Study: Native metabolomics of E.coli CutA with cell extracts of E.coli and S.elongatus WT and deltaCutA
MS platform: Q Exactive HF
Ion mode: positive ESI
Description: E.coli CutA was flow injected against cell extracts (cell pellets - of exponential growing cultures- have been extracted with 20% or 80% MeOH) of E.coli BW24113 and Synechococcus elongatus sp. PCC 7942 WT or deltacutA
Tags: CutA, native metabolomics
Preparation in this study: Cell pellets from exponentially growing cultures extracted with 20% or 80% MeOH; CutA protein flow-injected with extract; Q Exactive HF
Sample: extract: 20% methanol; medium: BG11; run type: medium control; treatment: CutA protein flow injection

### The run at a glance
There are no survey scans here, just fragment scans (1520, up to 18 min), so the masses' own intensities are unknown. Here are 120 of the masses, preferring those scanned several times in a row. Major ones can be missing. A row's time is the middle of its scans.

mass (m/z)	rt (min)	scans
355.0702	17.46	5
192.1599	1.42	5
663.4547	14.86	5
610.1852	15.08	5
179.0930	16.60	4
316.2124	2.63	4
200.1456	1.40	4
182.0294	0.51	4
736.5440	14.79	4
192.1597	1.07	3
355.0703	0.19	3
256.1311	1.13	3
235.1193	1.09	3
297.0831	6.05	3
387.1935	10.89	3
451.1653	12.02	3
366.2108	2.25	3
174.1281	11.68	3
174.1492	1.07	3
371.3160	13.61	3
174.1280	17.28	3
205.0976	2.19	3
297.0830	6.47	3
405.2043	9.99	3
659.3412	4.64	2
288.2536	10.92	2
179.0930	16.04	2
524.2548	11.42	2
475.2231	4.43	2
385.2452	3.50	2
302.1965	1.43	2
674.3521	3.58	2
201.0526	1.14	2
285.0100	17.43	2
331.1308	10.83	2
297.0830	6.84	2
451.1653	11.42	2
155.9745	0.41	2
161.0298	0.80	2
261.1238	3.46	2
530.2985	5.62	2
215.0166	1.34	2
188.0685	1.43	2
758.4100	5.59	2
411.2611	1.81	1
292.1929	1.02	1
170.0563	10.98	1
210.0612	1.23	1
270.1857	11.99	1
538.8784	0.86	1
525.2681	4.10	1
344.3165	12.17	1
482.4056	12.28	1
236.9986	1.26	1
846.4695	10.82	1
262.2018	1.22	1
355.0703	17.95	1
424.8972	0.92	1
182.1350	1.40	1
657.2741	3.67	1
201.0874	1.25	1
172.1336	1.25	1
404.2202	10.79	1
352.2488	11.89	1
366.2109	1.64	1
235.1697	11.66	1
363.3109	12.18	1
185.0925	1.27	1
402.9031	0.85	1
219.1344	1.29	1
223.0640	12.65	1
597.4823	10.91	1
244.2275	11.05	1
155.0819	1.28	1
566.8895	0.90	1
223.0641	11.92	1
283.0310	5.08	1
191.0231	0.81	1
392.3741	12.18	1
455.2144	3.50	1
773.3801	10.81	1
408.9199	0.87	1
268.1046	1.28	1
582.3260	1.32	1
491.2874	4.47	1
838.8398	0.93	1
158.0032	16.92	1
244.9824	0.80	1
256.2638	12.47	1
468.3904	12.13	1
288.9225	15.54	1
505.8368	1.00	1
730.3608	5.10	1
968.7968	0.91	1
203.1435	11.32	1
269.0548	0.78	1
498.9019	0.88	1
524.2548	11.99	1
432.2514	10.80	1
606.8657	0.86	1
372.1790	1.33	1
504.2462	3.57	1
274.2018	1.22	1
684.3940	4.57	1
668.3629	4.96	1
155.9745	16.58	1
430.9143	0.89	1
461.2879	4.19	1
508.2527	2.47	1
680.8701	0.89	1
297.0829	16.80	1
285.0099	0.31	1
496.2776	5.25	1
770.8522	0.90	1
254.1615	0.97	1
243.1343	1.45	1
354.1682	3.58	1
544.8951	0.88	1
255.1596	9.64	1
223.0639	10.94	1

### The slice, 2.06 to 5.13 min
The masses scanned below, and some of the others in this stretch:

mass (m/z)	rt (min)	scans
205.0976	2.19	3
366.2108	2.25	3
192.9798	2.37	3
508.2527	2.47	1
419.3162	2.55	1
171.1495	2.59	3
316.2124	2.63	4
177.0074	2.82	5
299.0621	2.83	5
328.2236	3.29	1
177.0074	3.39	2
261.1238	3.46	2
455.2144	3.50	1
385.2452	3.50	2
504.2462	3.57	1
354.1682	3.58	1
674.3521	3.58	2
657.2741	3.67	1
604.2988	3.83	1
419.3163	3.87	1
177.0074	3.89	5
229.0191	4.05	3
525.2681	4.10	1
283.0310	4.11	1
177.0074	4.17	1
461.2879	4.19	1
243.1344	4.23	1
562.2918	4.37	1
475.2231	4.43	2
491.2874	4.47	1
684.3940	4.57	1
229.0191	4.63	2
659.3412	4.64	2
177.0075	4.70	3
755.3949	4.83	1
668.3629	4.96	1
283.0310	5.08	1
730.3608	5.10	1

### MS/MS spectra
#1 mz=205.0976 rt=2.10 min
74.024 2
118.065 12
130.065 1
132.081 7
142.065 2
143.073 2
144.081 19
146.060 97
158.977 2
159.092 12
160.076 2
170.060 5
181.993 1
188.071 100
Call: Putatively Tryptophan (C11H12N2O2, [M+H]+): C(=O)(O)C(N)Cc1c[nH]c2ccccc12 Could also be O=C(O)CNCc1c[nH]c2ccccc12.
Peak assignments: 74.024 = C2H4NO2+ | 118.065 = C8H8N+ (C3H5NO2 lost) | 130.065 = C9H8N+ (C2H5NO2 lost) | 132.081 = C9H10N+ (C2H3NO2 lost) | 142.065 = C10H8N+ (CH5NO2 lost) | 144.081 = C10H10N+ (CH3NO2 lost) | 146.060 = C9H8NO+ (C2H5NO lost) | 159.092 = C10H11N2+ (CH2O2 lost) | 160.076 = C10H10NO+ (CH3NO lost) | 170.060 = C11H8NO+ (H2O + NH3 lost) | 188.071 = C11H10NO2+ (NH3 lost)

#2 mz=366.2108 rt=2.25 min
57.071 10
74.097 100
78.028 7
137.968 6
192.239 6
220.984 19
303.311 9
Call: Low-mass fragments fit 74.097 C4H12N+. Tentative formulas, best first: C20H32NO3S+ 0.12.

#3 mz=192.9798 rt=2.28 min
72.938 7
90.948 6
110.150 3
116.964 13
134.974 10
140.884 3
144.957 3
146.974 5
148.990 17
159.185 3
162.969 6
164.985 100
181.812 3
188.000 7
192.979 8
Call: Reads as inorganic or metal-containing ion.

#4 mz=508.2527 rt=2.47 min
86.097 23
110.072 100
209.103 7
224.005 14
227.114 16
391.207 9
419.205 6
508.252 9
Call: Likely formula C22H33N7O7 ([M+H]+, ion C22H34N7O7+). Class: Polypeptides.
Ranked candidates for C22H33N7O7 [M+H]+: CCC(C)C(NC(=O)CNC(=O)C1CCC(=O)N1)C(=O)NC(Cc1cnc[nH]1)C(=O)NC(C)C(=O)O (in silico), p=0.21 | none of these, p=0.79
Peak assignments: 86.097 = C5H12N+ | 110.072 = C5H8N3+ | 419.205 = C19H27N6O5+ (C3H7NO2 lost) | 508.252 = C22H34N7O7+ (precursor)

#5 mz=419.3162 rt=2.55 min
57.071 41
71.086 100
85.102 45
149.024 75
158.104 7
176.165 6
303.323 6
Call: Low-mass fragments fit 149.024 C8H5O3+, 85.102 C6H13+.

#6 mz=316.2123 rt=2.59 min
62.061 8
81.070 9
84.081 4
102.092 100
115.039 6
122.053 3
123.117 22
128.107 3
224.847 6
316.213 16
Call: Likely formula C16H29NO5 ([M+H]+, ion C16H30NO5+).
Ranked candidates for C16H29NO5 [M+H]+: COC(=O)CCC(=O)OCCN1C(C)(C)CC(O)CC1(C)C, p=0.11 | CC1(C)CC(OC(=O)CCCC(=O)O)CC(C)(C)N1CCO (in silico), p=0.03 | COC(=O)CCC(=O)OC1CC(C)(C)N(CCO)C(C)(C)C1 (in silico), p=0.03 | none of these, p=0.83
Peak assignments: 62.061 = C2H8NO+ | 81.070 = C6H9+ | 102.092 = C5H12NO+ | 115.039 = C5H7O3+ | 123.117 = C9H15+ | 316.213 = C16H30NO5+ (precursor)

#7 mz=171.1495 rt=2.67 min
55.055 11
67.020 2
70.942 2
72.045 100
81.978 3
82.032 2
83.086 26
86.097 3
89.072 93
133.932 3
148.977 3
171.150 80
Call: Likely formula C9H18N2O ([M+H]+, ion C9H19N2O+).
Ranked candidates for C9H18N2O [M+H]+: 3-Cyclohexyl-1,1-dimethylurea, CN(C)C(=O)NC1CCCCC1, p=0.28 | none of these, p=0.72
Peak assignments: 55.055 = C4H7+ | 72.045 = C3H6NO+ (C6H13N lost) | 83.086 = C6H11+ (C3H8N2O lost) | 89.072 = C3H9N2O+ (C6H10 lost) | 171.150 = C9H19N2O+ (precursor)

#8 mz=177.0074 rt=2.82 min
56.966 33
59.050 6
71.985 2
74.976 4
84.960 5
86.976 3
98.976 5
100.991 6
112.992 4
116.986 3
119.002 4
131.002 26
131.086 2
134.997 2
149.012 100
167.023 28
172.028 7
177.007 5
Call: Probably not a sample metabolite as such: calcium adduct ion, CaC4H9O5+.

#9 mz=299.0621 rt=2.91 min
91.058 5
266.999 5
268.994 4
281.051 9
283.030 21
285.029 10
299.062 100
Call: Reads as metal adduct ion.

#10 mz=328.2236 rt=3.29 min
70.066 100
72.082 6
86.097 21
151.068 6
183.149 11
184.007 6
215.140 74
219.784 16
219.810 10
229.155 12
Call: Likely formula C16H29N3O4 ([M+H]+, ion C16H30N3O4+).
Ranked candidates for C16H29N3O4 [M+H]+: Ile-Pro-Val, CCC(C)C(N)C(=O)N1CCCC1C(=O)NC(C(=O)O)C(C)C, p=0.13 | none of these, p=0.87
Peak assignments: 70.066 = C4H8N+ | 72.082 = C4H10N+ | 86.097 = C5H12N+ | 183.149 = C10H19N2O+ | 215.140 = C10H19N2O3+ | 229.155 = C11H21N2O3+ (C5H9NO lost)

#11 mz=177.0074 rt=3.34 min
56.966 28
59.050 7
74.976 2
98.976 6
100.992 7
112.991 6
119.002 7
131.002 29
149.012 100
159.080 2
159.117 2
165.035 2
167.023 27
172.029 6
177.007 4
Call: Probably not a sample metabolite as such: calcium adduct ion, CaC4H9O5+.

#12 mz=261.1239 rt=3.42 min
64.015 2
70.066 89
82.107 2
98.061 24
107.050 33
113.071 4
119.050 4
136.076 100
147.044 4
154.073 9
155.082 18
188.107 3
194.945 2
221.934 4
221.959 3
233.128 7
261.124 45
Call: [M+H]+, C14H16N2O3, O=C1C(Cc2ccc(O)cc2)N=C(O)C2CCCN12, cyclo(tyrosyl-prolyl) [level 2].
Peak assignments: 70.066 = C4H8N+ pyrrolinium (proline/pyrrolidine immonium) | 98.061 = C5H8NO+ | 107.050 = C7H7O+ hydroxybenzyl | 113.071 = C5H9N2O+ | 119.050 = C8H7O+ | 136.076 = C8H10NO+ tyrosine immonium | 147.044 = C9H7O2+ | 155.082 = C7H11N2O2+ (piece *C1N=C(O)C2CCCN2C1=O) | 188.107 = C12H14NO+ (C2H3NO2 lost) | 261.124 = C14H17N2O3+ (precursor)

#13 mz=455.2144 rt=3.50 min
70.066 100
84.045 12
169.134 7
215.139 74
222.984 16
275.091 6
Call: Likely formula C20H30N4O8 ([M+H]+, ion C20H31N4O8+).
Ranked candidates for C20H30N4O8 [M+H]+: CC(C)C(NC(=O)C1CCCN1C(=O)C(CCC(=O)O)NC(=O)C1CCC(=O)N1)C(=O)O (in silico), p=0.20 | none of these, p=0.80
Peak assignments: 70.066 = C4H8N+ | 84.045 = C4H6NO+ | 169.134 = C9H17N2O+ | 215.139 = C10H19N2O3+

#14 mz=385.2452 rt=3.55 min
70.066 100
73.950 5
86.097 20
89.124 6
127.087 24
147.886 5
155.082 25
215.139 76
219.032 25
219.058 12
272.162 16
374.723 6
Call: Likely formula C18H32N4O5 ([M+H]+, ion C18H33N4O5+). Class: Polypeptides.
Ranked candidates for C18H32N4O5 [M+H]+: CC(C)CC(N)C(=O)NCC(=O)N1CCCC1C(=O)NC(C(=O)O)C(C)C (in silico), p=0.11 | CCC(C)C(N)C(=O)NCC(=O)N1CCCC1C(=O)NC(C(=O)O)C(C)C (in silico), p=0.09 | none of these, p=0.80
Peak assignments: 70.066 = C4H8N+ | 86.097 = C5H12N+ | 127.087 = C6H11N2O+ | 155.082 = C7H11N2O2+ | 215.139 = C10H19N2O3+ | 272.162 = C12H22N3O4+

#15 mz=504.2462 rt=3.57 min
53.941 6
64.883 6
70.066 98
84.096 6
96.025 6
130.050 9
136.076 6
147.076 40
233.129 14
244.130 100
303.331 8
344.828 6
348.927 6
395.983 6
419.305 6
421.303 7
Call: Likely formula C24H33N5O7 ([M+H]+, ion C24H34N5O7+).
Ranked candidates for C24H33N5O7 [M+H]+: NC(=O)CCC(NC(=O)C1CCCN1C(=O)C(Cc1ccc(O)cc1)NC(=O)C1CCCN1)C(=O)O (in silico), p=0.23 | none of these, p=0.77
Peak assignments: 70.066 = C4H8N+ | 130.050 = C5H8NO3+ | 136.076 = C8H10NO+ | 147.076 = C5H11N2O3+ | 233.129 = C13H17N2O2+ | 244.130 = C10H18N3O4+

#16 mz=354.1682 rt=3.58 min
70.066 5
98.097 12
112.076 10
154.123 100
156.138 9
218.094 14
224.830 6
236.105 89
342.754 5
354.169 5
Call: Low-mass fragments fit 154.123 C9H16NO+, 112.076 C6H10NO+, 98.097 C6H12N+, 70.066 C4H8N+. Tentative formulas, best first: C14H29NO7P+ 0.46; C19H25NNaO4+ 0.08.

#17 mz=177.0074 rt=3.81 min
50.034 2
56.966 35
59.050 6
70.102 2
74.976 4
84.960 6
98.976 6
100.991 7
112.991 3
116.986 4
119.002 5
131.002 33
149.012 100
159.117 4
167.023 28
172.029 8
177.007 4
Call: Probably not a sample metabolite as such: calcium adduct ion, CaC4H9O5+.

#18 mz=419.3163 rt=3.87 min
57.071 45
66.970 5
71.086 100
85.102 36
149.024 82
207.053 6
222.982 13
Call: C26H43O4+ fits the precursor's mass; [M+H]+ of C26H42O4. Structure not assigned.
Peak assignments: 57.071 = C4H9+ | 71.086 = C5H11+ | 85.102 = C6H13+ | 149.024 = C8H5O3+

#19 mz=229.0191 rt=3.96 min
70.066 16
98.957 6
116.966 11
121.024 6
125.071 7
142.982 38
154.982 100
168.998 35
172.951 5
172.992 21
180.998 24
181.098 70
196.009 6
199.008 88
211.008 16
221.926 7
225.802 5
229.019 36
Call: Neutral losses: H2O to 211.008, CH2O to 199.008, C2H4O2 to 168.998.

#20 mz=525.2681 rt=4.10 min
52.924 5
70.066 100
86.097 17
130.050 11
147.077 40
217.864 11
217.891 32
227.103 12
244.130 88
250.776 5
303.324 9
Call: Likely formula C23H36N6O8 ([M+H]+, ion C23H37N6O8+).
Ranked candidates for C23H36N6O8 [M+H]+: CC(C)CC(NC(=O)CNC(=O)C1CCC(=O)N1)C(=O)N1CCCC1C(=O)NC(CCC(N)=O)C(=O)O (in silico), p=0.09 | CCC(C)C(NC(=O)CNC(=O)C1CCC(=O)N1)C(=O)N1CCCC1C(=O)NC(CCC(N)=O)C(=O)O (in silico), p=0.04 | none of these, p=0.87
Peak assignments: 70.066 = C4H8N+ | 86.097 = C5H12N+ | 130.050 = C5H8NO3+ | 147.077 = C5H11N2O3+ | 227.103 = C10H15N2O4+ | 244.130 = C10H18N3O4+

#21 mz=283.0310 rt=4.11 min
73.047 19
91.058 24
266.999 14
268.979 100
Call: Reads as inorganic or metal-containing ion.

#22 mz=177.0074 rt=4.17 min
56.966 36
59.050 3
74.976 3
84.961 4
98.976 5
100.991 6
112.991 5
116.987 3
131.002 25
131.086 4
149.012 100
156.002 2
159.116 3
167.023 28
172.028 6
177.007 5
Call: Probably not a sample metabolite as such: calcium adduct ion, CaC4H9O5+.

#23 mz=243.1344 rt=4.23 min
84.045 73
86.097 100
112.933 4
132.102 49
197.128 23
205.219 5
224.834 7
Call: Ion formula C11H19N2O4+; adduct and structure open.
Peak assignments: 84.045 = C4H6NO+ | 86.097 = C5H12N+ | 132.102 = C6H14NO2+ | 197.128 = C10H17N2O2+ (CH2O2 lost)

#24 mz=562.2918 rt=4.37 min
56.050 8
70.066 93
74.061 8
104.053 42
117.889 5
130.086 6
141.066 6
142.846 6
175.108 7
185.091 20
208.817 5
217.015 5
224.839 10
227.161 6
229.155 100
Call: Ion formula C24H44N5O8S+; adduct and structure open.
Peak assignments: 56.050 = C3H6N+ | 70.066 = C4H8N+ | 74.061 = C3H8NO+ | 104.053 = C4H10NS+ | 130.086 = C6H12NO2+ | 141.066 = C6H9N2O2+ | 175.108 = C7H15N2O3+ | 185.091 = C6H11N5O2+• | 229.155 = C11H21N2O3+

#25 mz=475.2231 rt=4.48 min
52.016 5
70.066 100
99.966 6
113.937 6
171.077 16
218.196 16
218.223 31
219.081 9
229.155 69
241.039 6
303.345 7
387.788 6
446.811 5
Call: Likely formula C20H34N4O7S ([M+H]+, ion C20H35N4O7S+).
Ranked candidates for C20H34N4O7S [M+H]+: CCC(C)C(NC(=O)C1CCCN1C(=O)C(CCSC)NC(=O)C(N)CC(=O)O)C(=O)O (in silico), p=0.08 | CSCCC(NC(=O)C(N)CC(=O)O)C(=O)N1CCCC1C(=O)NC(CC(C)C)C(=O)O (in silico), p=0.04 | none of these, p=0.88
Peak assignments: 70.066 = C4H8N+ | 171.077 = C7H11N2O3+ | 218.223 = C11H28N3O+ | 229.155 = C11H21N2O3+

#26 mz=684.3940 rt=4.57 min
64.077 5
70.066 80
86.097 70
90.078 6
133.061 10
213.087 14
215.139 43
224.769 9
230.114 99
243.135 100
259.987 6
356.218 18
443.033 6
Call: Likely formula C31H53N7O10 ([M+H]+, ion C31H54N7O10+).
Peak assignments: 70.066 = C4H8N+ | 86.097 = C5H12N+ | 133.061 = C4H9N2O3+ | 213.087 = C9H13N2O4+ | 215.139 = C10H19N2O3+ | 230.114 = C9H16N3O4+ | 243.135 = C11H19N2O4+ | 356.218 = C15H28N6O4+•

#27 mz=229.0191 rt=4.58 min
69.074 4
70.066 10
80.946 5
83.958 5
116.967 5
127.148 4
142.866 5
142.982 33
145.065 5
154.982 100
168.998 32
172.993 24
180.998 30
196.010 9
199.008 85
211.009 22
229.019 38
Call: Neutral losses: H2O to 211.009, CH2O to 199.008, C2H4O2 to 168.998.

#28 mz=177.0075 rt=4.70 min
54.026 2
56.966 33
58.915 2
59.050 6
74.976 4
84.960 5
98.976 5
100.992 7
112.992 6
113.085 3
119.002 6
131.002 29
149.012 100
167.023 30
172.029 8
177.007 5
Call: Probably not a sample metabolite as such: calcium adduct ion, CaC4H9O5+.

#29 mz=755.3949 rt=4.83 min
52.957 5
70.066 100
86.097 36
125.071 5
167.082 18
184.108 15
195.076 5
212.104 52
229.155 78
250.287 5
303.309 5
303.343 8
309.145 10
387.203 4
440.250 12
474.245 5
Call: Likely formula C33H54N8O12 ([M+H]+, ion C33H55N8O12+).
Ranked candidates for C33H54N8O12 [M+H]+: CCC(C)C(NC(=O)C1CCCN1C(=O)C(CC(N)=O)NC(=O)C1CCCN1C(=O)C(NC(=O)C(CC(=O)O)NC(=O)C(N)CO)C(C)CC)C(=O)O (in silico), p=0.10 | none of these, p=0.90
Peak assignments: 70.066 = C4H8N+ | 86.097 = C5H12N+ | 125.071 = C6H9N2O+ | 167.082 = C8H11N2O2+ | 184.108 = C8H14N3O2+ | 195.076 = C9H11N2O3+ | 212.104 = C9H14N3O3+ | 229.155 = C11H21N2O3+ | 309.145 = C15H21N2O5+ | 440.250 = C19H38NO10+

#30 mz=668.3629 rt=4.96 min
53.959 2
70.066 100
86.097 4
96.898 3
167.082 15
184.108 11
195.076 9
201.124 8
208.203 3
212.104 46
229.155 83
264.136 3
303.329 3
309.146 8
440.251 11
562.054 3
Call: Likely formula C30H49N7O10 ([M+H]+, ion C30H50N7O10+).
Peak assignments: 70.066 = C4H8N+ | 167.082 = C8H11N2O2+ | 184.108 = C8H14N3O2+ | 195.076 = C9H11N2O3+ | 201.124 = C9H17N2O3+ | 212.104 = C9H14N3O3+ | 229.155 = C11H21N2O3+ | 309.146 = C15H21N2O5+

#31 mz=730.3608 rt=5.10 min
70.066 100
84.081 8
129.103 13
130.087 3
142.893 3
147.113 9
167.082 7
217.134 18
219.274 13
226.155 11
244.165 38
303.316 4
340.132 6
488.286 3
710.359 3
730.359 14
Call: Likely formula C35H51N7O8S ([M+H]+, ion C35H52N7O8S+).
Ranked candidates for C35H51N7O8S [M+H]+: CSCCC(NC(=O)C1CCC(=O)N1)C(=O)N1CCCC1C(=O)NC(Cc1ccccc1)C(=O)N1CCCC1C(=O)NC(CCCCN)C(=O)O (in silico), p=0.23 | none of these, p=0.77
Peak assignments: 70.066 = C4H8N+ | 84.081 = C5H10N+ | 129.103 = C6H13N2O+ | 147.113 = C6H15N2O2+ | 167.082 = C8H11N2O2+ | 217.134 = C13H17N2O+ | 226.155 = C9H18N6O+• | 340.132 = C19H14N7+ | 730.359 = C35H52N7O8S+ (precursor)

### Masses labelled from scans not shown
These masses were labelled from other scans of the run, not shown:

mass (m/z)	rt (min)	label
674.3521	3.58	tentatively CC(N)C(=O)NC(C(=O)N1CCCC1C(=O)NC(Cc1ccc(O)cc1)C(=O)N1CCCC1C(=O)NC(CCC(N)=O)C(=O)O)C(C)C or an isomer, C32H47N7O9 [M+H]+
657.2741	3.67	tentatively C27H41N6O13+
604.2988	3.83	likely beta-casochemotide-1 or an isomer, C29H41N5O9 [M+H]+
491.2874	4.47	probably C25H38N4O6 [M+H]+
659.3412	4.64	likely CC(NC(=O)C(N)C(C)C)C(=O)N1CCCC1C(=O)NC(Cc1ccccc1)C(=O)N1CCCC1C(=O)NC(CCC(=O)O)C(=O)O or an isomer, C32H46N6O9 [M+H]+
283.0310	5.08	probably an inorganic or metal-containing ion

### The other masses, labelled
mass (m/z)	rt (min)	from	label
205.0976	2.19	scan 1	putatively Tryptophan or an isomer, C11H12N2O2 [M+H]+
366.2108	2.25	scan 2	unassigned
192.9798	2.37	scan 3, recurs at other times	probably an inorganic or metal-containing ion (perhaps background, or a peak's tail)
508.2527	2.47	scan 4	probably C22H33N7O7 [M+H]+
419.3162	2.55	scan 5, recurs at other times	unassigned (perhaps background, or a peak's tail)
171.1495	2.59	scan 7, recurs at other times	probably C9H18N2O [M+H]+ (perhaps background, or a peak's tail)
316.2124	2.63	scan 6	probably C16H29NO5 [M+H]+
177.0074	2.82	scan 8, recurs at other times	probably a calcium adduct ion (perhaps background, or a peak's tail)
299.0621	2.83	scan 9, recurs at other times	probably a metal adduct ion (perhaps background, or a peak's tail)
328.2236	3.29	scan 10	probably C16H29N3O4 [M+H]+
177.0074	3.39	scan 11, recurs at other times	probably a calcium adduct ion (perhaps background, or a peak's tail)
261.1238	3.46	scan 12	putatively cyclo(tyrosyl-prolyl), C14H16N2O3 [M+H]+
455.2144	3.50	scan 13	probably C20H30N4O8 [M+H]+
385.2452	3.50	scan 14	probably C18H32N4O5 [M+H]+
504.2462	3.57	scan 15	probably C24H33N5O7 [M+H]+
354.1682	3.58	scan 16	unassigned
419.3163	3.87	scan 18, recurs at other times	probably C26H42O4 [M+H]+ (perhaps background, or a peak's tail)
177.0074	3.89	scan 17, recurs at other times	probably a calcium adduct ion (perhaps background, or a peak's tail)
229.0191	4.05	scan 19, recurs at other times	unassigned (perhaps background, or a peak's tail)
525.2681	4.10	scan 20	probably C23H36N6O8 [M+H]+
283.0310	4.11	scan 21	probably an inorganic or metal-containing ion
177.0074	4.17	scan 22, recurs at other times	probably a calcium adduct ion (perhaps background, or a peak's tail)
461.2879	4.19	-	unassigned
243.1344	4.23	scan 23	C11H19N2O4+
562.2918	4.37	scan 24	C24H44N5O8S+
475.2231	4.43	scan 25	probably C20H34N4O7S [M+H]+
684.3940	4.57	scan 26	probably C31H53N7O10 [M+H]+
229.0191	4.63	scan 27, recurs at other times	unassigned (perhaps background, or a peak's tail)
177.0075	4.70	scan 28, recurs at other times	probably a calcium adduct ion (perhaps background, or a peak's tail)
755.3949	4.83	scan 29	probably C33H54N8O12 [M+H]+
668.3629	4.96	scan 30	probably C30H49N7O10 [M+H]+
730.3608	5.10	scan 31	probably C35H51N7O8S [M+H]+